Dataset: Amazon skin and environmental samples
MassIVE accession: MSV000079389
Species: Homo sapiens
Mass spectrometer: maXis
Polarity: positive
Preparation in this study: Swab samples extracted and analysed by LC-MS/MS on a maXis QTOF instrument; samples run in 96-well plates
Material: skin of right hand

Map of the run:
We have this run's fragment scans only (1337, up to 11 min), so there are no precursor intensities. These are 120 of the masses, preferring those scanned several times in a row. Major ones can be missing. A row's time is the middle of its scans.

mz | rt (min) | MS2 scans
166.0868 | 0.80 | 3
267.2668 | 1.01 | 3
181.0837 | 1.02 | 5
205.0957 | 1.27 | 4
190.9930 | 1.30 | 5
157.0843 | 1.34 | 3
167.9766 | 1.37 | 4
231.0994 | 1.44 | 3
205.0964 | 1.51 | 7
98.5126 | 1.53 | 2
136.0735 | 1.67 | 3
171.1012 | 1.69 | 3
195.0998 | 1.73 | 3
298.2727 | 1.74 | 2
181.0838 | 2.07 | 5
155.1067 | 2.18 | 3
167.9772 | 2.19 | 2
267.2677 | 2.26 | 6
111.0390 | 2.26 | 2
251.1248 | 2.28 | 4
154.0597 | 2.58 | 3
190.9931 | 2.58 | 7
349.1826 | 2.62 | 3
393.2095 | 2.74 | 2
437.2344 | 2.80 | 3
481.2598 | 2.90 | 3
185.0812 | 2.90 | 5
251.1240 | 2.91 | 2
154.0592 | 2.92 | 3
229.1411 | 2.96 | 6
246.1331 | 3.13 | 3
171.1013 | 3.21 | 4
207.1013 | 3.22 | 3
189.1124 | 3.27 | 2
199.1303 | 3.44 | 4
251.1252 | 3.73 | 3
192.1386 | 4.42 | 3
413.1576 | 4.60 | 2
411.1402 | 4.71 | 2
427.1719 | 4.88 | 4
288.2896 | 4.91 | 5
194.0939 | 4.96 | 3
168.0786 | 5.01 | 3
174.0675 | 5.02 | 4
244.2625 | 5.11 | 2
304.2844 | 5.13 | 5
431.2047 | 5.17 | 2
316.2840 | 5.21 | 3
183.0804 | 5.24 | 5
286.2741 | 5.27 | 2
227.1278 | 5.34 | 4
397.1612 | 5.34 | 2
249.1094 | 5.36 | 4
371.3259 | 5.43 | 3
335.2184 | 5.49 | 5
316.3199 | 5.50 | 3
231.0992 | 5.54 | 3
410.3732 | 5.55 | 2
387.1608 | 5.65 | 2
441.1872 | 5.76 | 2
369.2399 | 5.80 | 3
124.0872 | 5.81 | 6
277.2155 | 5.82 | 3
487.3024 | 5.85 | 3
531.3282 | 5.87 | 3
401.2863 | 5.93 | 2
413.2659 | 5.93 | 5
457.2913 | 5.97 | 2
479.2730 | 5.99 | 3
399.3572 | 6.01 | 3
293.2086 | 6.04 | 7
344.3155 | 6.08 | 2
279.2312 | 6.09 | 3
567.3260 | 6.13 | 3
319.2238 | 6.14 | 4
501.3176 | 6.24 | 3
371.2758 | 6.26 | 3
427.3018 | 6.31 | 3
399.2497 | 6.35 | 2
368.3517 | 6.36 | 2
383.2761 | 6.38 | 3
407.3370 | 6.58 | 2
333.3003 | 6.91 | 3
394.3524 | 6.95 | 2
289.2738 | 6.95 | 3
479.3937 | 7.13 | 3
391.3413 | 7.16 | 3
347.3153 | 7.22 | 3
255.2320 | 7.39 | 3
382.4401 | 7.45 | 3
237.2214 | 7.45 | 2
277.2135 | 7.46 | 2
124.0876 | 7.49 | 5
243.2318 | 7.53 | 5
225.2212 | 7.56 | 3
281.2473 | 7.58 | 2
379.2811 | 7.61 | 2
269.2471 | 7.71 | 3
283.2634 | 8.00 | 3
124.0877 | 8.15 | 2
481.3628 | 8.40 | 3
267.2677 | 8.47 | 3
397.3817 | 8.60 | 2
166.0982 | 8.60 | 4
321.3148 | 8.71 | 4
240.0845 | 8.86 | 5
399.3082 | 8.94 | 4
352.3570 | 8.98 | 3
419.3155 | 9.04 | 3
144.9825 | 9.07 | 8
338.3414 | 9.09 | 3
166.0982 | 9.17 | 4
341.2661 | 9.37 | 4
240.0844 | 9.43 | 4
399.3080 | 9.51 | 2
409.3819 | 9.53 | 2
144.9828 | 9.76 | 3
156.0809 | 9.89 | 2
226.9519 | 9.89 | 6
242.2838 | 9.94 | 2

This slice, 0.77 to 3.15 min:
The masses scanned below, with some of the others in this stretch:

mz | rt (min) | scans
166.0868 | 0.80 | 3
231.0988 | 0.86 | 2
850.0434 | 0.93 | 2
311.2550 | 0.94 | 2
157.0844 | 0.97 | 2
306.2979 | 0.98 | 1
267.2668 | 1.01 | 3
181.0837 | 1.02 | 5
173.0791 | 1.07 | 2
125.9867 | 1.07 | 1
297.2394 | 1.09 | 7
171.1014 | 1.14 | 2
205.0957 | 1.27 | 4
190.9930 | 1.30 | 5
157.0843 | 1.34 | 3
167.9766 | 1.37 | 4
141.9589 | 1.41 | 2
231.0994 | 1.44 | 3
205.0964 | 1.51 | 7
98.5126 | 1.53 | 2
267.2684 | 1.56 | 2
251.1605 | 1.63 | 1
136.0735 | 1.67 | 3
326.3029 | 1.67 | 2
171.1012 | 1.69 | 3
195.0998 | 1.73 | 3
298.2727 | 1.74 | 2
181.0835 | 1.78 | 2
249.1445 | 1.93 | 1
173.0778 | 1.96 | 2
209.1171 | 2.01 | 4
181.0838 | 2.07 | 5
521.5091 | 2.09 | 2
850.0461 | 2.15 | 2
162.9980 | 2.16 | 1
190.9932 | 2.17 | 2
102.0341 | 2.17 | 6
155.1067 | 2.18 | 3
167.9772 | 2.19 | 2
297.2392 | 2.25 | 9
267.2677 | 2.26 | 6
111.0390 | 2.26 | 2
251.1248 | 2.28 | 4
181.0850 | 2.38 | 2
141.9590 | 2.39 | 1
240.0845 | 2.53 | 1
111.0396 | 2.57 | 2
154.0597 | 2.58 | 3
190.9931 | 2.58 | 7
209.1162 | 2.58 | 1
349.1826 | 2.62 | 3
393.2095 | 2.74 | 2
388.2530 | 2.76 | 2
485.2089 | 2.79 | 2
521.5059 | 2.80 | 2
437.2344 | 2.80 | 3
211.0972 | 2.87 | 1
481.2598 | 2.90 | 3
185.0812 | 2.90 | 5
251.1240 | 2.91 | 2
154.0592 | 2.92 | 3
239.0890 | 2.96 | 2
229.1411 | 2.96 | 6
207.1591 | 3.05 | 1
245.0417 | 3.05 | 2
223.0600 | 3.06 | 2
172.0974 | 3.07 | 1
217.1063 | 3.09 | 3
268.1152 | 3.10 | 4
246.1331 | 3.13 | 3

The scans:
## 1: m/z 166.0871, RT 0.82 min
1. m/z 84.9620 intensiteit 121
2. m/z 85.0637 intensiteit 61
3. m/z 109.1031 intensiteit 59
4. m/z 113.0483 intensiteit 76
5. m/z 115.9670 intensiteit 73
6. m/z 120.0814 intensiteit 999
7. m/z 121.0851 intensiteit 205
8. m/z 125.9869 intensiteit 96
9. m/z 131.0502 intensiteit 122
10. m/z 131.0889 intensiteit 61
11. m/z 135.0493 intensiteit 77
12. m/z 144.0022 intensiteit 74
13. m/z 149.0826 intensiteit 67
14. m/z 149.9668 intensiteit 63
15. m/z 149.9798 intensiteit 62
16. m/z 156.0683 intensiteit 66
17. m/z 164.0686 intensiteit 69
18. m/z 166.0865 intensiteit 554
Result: Likely formula C9H11NO2 ([M+H]+, ion C9H12NO2+).
Peak formulas, by exact mass: 85.0637 C5H9O+; 120.0814 C8H10N+; 131.0502 C9H7O+; 166.0865 C9H12NO2+ precursor
Possible structures for C9H11NO2 [M+H]+ (probability): Phenylalanine, NC(Cc1ccccc1)C(=O)O, p=0.32; other, p=0.68

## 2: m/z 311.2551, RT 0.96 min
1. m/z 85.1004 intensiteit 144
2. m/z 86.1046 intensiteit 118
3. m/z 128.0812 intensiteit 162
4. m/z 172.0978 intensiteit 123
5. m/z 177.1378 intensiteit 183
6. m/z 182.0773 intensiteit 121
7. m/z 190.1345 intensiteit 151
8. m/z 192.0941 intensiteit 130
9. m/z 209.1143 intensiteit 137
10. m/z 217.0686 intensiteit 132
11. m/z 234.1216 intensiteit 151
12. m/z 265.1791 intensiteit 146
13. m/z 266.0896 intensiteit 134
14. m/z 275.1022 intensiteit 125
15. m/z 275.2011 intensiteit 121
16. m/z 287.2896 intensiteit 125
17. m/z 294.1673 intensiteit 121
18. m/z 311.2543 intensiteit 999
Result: Small ions: 128.0812 C5H10N3O+, 85.1004 C6H13+.

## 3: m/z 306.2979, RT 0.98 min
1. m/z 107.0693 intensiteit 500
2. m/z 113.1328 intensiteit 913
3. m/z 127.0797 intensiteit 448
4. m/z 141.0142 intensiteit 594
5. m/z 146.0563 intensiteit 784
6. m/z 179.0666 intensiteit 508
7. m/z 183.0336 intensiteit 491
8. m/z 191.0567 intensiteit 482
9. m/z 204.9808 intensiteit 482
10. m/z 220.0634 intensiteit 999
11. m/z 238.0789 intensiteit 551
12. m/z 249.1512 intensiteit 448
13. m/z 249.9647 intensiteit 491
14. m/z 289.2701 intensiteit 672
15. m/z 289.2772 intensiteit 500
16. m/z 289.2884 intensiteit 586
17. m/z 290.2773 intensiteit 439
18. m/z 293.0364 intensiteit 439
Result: Precursor loses NH3 to 289.2701. Small ions: 107.0693 C4H11O3+.

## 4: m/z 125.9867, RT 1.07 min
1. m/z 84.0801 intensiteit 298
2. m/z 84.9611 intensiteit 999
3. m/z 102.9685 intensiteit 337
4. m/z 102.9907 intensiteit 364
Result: Likely inorganic or metal-containing ion. This scan alone may not settle the call.

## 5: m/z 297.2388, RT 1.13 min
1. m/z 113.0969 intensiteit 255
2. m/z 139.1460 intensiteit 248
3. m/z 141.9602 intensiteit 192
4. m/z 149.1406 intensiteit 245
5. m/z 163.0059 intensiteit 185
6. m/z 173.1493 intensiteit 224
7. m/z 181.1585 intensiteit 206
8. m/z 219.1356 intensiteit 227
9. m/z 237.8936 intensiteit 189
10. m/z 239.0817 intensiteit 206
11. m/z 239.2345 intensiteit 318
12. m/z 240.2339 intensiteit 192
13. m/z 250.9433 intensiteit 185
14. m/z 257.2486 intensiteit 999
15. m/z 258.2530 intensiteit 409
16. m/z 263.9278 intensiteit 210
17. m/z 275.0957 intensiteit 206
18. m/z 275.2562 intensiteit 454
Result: Small ions: 149.1406 C5H17N4O+.

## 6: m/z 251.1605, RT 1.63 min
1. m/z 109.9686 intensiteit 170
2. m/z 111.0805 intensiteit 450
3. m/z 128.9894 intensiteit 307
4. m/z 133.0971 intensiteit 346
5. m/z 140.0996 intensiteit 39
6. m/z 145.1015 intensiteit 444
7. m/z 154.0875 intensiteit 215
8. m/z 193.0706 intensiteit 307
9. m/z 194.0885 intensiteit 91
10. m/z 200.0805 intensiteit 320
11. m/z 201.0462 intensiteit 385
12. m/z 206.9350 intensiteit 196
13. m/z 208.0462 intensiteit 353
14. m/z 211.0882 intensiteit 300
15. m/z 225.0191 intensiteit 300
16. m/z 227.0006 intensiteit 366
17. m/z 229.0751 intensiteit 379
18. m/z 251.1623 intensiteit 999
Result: Small ions: 133.0971 C5H13N2O2+.

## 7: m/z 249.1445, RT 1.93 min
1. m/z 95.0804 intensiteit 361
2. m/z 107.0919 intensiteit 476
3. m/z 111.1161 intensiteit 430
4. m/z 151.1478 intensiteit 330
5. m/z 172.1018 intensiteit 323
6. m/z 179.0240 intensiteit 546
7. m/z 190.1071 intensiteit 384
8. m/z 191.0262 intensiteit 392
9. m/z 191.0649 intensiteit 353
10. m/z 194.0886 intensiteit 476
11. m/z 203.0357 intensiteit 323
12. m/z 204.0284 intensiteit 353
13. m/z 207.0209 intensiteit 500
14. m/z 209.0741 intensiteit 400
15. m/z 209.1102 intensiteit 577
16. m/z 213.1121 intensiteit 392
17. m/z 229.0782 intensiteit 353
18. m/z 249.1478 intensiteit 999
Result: Small ions: 151.1478 C11H19+, 111.1161 C8H15+.

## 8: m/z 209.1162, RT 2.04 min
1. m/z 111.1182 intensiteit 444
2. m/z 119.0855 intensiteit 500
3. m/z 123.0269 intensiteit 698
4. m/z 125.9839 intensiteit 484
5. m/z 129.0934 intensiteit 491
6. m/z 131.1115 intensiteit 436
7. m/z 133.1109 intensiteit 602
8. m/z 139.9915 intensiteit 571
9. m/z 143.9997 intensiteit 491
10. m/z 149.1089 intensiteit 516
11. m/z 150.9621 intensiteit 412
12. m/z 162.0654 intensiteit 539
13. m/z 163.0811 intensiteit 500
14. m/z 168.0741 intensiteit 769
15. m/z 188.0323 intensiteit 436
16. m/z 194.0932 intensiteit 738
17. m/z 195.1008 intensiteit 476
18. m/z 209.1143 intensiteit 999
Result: Small ions: 119.0855 C9H11+.

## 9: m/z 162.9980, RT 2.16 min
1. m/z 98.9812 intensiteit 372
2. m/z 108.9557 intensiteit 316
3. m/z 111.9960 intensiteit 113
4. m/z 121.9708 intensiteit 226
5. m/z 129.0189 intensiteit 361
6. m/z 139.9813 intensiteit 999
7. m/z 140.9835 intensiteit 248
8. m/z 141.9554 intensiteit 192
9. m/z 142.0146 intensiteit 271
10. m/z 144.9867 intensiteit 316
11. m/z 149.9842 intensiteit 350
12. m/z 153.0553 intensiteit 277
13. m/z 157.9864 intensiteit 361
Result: Precursor loses H2O to 144.9867, CH2O2 + H2O to 98.9812.

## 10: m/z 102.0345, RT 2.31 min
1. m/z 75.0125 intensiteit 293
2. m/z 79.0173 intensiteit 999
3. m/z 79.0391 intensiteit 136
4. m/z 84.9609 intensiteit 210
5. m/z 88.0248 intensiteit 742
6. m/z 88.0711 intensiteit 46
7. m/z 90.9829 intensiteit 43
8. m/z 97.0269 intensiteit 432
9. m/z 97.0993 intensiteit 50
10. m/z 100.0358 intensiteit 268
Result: Unassigned.

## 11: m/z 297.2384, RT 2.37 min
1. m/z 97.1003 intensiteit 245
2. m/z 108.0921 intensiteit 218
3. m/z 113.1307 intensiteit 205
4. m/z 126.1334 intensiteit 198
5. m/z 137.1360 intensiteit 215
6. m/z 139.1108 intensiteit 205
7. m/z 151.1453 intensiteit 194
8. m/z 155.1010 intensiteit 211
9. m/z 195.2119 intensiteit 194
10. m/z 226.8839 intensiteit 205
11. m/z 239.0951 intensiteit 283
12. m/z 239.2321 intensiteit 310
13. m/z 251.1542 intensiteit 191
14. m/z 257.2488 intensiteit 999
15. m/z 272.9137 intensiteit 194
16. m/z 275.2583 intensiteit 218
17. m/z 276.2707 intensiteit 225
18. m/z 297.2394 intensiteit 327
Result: Small ions: 97.1003 C7H13+.

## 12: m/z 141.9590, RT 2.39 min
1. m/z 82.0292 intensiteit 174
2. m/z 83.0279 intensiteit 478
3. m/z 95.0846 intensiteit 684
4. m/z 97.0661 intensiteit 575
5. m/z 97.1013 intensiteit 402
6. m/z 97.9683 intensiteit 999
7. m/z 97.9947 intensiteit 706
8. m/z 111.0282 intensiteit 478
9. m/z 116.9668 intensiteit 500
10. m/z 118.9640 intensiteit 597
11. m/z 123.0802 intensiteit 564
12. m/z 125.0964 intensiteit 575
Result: Precursor loses CO2 to 97.9683.

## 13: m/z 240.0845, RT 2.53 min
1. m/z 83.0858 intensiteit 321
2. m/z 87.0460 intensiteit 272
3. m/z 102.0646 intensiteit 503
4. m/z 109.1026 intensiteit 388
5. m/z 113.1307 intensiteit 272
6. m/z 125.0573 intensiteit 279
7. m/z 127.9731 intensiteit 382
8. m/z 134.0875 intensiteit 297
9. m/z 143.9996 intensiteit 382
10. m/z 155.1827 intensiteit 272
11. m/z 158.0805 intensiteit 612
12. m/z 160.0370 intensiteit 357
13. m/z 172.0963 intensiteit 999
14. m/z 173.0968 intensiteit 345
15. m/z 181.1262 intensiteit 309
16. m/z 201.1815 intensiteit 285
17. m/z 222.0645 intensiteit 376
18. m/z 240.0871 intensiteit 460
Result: Small ions: 83.0858 C6H11+.

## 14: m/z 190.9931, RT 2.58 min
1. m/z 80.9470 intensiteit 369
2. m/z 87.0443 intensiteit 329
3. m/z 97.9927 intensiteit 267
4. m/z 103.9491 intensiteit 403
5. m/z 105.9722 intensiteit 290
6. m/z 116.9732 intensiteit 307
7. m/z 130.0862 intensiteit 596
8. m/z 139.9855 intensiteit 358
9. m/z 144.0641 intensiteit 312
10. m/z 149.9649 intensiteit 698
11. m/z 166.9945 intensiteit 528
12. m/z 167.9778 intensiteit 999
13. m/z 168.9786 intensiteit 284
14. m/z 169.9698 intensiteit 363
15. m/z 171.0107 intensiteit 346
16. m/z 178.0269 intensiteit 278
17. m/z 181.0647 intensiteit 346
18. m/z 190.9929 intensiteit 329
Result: No confident match or formula.

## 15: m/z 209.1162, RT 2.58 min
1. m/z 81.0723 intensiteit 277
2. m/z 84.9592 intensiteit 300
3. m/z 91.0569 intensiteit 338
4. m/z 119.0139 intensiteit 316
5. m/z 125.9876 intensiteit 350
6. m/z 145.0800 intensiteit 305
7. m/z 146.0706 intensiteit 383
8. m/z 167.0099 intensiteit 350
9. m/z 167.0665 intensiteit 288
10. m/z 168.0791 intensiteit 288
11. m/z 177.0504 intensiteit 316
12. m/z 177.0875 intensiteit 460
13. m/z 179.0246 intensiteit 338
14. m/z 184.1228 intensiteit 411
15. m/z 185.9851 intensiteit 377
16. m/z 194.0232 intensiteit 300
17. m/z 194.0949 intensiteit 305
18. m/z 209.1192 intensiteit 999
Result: No confident match or formula.

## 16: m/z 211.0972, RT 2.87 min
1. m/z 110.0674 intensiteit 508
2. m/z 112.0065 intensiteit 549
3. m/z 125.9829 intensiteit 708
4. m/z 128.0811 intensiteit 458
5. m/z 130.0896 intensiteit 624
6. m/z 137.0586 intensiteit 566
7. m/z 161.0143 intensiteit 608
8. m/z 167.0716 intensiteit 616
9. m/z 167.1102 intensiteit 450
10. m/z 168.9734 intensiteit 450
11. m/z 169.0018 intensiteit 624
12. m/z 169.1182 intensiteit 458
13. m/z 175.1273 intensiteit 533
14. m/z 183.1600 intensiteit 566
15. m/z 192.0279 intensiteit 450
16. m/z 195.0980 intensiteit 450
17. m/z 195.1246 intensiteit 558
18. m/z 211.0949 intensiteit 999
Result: Unassigned.

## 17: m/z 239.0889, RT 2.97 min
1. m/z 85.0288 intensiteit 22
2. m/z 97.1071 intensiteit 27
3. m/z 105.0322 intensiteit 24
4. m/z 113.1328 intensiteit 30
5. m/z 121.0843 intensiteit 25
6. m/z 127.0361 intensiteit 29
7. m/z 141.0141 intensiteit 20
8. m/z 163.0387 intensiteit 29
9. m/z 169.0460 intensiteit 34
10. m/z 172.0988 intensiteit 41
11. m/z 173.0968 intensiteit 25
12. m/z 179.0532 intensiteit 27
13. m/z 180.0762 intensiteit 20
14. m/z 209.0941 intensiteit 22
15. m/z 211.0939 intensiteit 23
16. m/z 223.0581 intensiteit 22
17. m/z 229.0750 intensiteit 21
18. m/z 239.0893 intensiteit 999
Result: Precursor loses CO to 211.0939. Small ions: 85.0288 C4H5O2+.

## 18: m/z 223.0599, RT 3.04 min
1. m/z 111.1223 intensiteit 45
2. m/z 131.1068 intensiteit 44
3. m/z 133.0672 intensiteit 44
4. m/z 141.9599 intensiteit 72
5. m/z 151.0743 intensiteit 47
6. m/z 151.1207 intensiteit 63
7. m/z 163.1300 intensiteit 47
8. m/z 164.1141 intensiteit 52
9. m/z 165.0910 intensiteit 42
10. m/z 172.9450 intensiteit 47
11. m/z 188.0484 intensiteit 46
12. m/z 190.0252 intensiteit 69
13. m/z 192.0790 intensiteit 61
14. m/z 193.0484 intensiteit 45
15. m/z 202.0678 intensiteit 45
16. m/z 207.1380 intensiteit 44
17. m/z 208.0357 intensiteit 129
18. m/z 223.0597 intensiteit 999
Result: Tentative composition C11H11O5+.

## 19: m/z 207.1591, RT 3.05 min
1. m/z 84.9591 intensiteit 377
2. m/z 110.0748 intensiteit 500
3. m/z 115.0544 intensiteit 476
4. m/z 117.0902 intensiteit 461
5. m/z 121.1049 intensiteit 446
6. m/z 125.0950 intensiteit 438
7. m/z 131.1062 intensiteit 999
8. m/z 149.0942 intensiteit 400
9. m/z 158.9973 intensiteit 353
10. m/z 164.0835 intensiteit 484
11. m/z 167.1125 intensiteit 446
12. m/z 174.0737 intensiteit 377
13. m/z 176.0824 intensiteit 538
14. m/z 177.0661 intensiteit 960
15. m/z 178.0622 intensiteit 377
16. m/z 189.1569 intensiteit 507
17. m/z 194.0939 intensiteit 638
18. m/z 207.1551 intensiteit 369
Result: Tentative composition C10H23O4+. The call may need more than this one scan. Some main peaks are unassigned, so the spectrum may be mixed.

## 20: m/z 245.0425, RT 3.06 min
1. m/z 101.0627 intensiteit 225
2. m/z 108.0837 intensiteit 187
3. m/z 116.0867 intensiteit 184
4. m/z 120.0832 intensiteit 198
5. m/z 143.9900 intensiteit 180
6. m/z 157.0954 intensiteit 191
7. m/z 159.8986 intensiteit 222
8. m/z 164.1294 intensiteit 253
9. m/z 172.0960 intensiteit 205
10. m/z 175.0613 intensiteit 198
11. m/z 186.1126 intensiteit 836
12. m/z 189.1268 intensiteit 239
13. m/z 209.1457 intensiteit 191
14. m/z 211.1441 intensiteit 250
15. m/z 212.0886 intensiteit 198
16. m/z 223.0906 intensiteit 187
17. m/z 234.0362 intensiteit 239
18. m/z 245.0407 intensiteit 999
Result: Tentative composition C11H10NaO5+. Another ion of the same compound would help confirm this. Some main peaks are unassigned, so the spectrum may be mixed.

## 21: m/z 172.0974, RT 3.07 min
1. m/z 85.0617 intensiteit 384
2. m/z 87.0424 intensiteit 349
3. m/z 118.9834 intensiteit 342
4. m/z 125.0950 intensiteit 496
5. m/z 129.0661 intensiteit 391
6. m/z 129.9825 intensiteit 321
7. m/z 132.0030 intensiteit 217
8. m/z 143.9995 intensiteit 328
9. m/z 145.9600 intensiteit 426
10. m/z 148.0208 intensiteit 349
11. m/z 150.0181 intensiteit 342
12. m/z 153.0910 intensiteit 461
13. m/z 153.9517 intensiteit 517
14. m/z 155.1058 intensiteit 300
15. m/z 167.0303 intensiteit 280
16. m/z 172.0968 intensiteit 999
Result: Tentative composition C8H14NO3+. This scan alone may not settle the call. Some main peaks are unassigned, so the spectrum may be mixed.

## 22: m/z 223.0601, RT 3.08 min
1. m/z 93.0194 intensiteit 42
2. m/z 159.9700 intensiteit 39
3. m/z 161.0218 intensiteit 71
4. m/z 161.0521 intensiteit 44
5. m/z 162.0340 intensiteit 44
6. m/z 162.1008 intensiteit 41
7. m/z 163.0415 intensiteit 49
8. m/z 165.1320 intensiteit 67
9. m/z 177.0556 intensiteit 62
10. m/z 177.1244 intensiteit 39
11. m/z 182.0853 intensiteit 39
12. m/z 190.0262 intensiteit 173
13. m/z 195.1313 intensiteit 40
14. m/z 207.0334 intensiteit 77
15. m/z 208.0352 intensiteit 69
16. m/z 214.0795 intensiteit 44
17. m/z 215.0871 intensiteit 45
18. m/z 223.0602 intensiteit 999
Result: Ion formula C11H11O5+; adduct and structure open.

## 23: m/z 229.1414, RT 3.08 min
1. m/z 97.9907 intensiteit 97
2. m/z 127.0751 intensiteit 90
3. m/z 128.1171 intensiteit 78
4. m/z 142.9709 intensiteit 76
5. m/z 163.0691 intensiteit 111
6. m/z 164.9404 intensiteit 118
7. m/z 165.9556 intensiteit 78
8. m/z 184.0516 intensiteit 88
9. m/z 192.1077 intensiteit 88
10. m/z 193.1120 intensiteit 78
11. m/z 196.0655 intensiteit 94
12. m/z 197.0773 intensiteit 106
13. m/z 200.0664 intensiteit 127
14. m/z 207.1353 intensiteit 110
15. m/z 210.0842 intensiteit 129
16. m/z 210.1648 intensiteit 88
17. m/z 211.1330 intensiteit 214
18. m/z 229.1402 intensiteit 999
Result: Tentative composition C10H22NaO4+. Another ion of the same compound would help confirm this.

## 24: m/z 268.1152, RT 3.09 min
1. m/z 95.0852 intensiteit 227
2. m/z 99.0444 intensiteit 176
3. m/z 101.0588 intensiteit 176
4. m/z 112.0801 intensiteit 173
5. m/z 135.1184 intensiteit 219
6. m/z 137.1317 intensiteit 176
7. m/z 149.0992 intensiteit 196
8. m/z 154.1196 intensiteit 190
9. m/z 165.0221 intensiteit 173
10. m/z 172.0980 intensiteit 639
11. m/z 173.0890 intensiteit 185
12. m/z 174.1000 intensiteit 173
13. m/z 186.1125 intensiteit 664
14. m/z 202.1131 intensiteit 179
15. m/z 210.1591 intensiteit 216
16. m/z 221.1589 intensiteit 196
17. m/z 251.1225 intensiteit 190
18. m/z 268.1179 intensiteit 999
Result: Small ions: 99.0444 C5H7O2+, 95.0852 C7H11+.

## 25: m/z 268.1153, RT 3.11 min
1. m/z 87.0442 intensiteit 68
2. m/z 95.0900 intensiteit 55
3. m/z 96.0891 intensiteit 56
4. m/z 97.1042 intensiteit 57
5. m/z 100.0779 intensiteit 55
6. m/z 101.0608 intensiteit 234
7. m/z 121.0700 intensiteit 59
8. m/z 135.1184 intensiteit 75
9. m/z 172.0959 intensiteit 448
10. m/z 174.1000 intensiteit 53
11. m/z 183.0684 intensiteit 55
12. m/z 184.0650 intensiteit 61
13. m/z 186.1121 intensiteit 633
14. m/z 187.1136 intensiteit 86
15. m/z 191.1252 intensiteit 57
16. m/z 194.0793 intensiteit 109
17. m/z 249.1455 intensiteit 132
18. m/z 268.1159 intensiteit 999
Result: Small ions: 101.0608 C5H9O2+, 87.0442 C4H7O2+.

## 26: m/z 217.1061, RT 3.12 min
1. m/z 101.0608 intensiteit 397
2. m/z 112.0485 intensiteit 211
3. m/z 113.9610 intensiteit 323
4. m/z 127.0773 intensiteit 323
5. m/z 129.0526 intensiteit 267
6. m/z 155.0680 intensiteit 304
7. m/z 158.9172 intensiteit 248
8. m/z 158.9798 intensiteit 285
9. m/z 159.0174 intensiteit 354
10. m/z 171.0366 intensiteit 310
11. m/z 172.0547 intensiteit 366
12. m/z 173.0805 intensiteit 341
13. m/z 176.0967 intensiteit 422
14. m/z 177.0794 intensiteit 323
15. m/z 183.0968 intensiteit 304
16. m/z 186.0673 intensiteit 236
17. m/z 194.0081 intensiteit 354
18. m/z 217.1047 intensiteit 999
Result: Tentative composition C9H14N4NaO+. This scan alone may not settle the call. Some main peaks are unassigned, so the spectrum may be mixed.

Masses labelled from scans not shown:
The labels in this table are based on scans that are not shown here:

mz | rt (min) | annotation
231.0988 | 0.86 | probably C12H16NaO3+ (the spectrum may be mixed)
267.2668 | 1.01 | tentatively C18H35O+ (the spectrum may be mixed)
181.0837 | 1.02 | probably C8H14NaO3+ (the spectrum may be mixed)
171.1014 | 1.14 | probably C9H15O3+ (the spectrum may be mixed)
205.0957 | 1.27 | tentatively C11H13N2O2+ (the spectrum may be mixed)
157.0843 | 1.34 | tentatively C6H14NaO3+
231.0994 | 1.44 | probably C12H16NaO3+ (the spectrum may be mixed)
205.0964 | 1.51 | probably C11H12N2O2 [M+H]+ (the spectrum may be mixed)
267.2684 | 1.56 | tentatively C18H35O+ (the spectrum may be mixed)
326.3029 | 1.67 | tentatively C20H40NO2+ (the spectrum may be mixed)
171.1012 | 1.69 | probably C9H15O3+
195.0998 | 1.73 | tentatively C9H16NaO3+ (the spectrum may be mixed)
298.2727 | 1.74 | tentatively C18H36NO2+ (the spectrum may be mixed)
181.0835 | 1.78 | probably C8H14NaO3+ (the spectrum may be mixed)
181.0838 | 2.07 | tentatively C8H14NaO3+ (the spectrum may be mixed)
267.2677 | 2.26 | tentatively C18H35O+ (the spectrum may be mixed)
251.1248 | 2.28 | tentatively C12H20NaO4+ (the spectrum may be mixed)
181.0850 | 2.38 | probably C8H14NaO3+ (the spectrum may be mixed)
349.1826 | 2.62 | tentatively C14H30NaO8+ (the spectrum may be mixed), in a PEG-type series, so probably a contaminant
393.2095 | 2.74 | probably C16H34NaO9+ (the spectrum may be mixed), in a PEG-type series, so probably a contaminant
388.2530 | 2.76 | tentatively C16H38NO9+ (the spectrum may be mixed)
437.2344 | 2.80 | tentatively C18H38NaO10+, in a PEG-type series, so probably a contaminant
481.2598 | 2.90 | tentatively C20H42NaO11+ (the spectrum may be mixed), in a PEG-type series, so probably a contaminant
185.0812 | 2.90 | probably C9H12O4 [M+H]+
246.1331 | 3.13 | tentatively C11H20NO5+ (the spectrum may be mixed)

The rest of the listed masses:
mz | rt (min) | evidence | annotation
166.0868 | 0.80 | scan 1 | probably C9H11NO2 [M+H]+
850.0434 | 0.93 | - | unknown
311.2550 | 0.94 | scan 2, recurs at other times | unknown (perhaps background, or a peak's tail)
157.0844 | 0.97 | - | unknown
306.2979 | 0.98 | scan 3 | unknown
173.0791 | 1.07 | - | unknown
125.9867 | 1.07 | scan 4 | probably an inorganic or metal-containing ion
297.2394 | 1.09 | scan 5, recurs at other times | unknown (perhaps background, or a peak's tail)
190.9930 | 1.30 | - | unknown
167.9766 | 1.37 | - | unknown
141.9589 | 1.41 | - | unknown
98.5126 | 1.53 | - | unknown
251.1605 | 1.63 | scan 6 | unknown
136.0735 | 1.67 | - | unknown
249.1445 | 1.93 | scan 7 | unknown
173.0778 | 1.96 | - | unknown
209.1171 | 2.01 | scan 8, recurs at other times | unknown (perhaps background, or a peak's tail)
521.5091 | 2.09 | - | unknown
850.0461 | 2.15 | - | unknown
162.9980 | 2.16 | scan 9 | unknown
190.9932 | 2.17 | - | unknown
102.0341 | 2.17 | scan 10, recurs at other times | unknown (perhaps background, or a peak's tail)
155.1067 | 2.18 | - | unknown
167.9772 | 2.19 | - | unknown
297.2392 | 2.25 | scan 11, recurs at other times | unknown (perhaps background, or a peak's tail)
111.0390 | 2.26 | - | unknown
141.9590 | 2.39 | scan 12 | unknown
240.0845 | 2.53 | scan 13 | unknown
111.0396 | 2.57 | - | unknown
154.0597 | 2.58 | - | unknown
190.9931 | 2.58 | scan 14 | unknown
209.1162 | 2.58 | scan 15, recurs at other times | unknown (perhaps background, or a peak's tail)
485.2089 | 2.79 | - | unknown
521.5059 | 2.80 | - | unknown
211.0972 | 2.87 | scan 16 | unknown
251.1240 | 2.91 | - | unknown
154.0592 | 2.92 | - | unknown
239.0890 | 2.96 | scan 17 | unknown
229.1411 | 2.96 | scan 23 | tentatively C10H22NaO4+
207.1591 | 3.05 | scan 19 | tentatively C10H23O4+ (the spectrum may be mixed)
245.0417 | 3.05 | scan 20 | tentatively C11H10NaO5+ (the spectrum may be mixed)
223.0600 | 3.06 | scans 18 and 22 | tentatively C11H11O5+
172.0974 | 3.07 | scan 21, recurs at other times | tentatively C8H14NO3+ (the spectrum may be mixed) (perhaps background, or a peak's tail)
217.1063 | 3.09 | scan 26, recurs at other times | tentatively C9H14N4NaO+ (the spectrum may be mixed) (perhaps background, or a peak's tail)
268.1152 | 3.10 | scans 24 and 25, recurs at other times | unknown (perhaps background, or a peak's tail)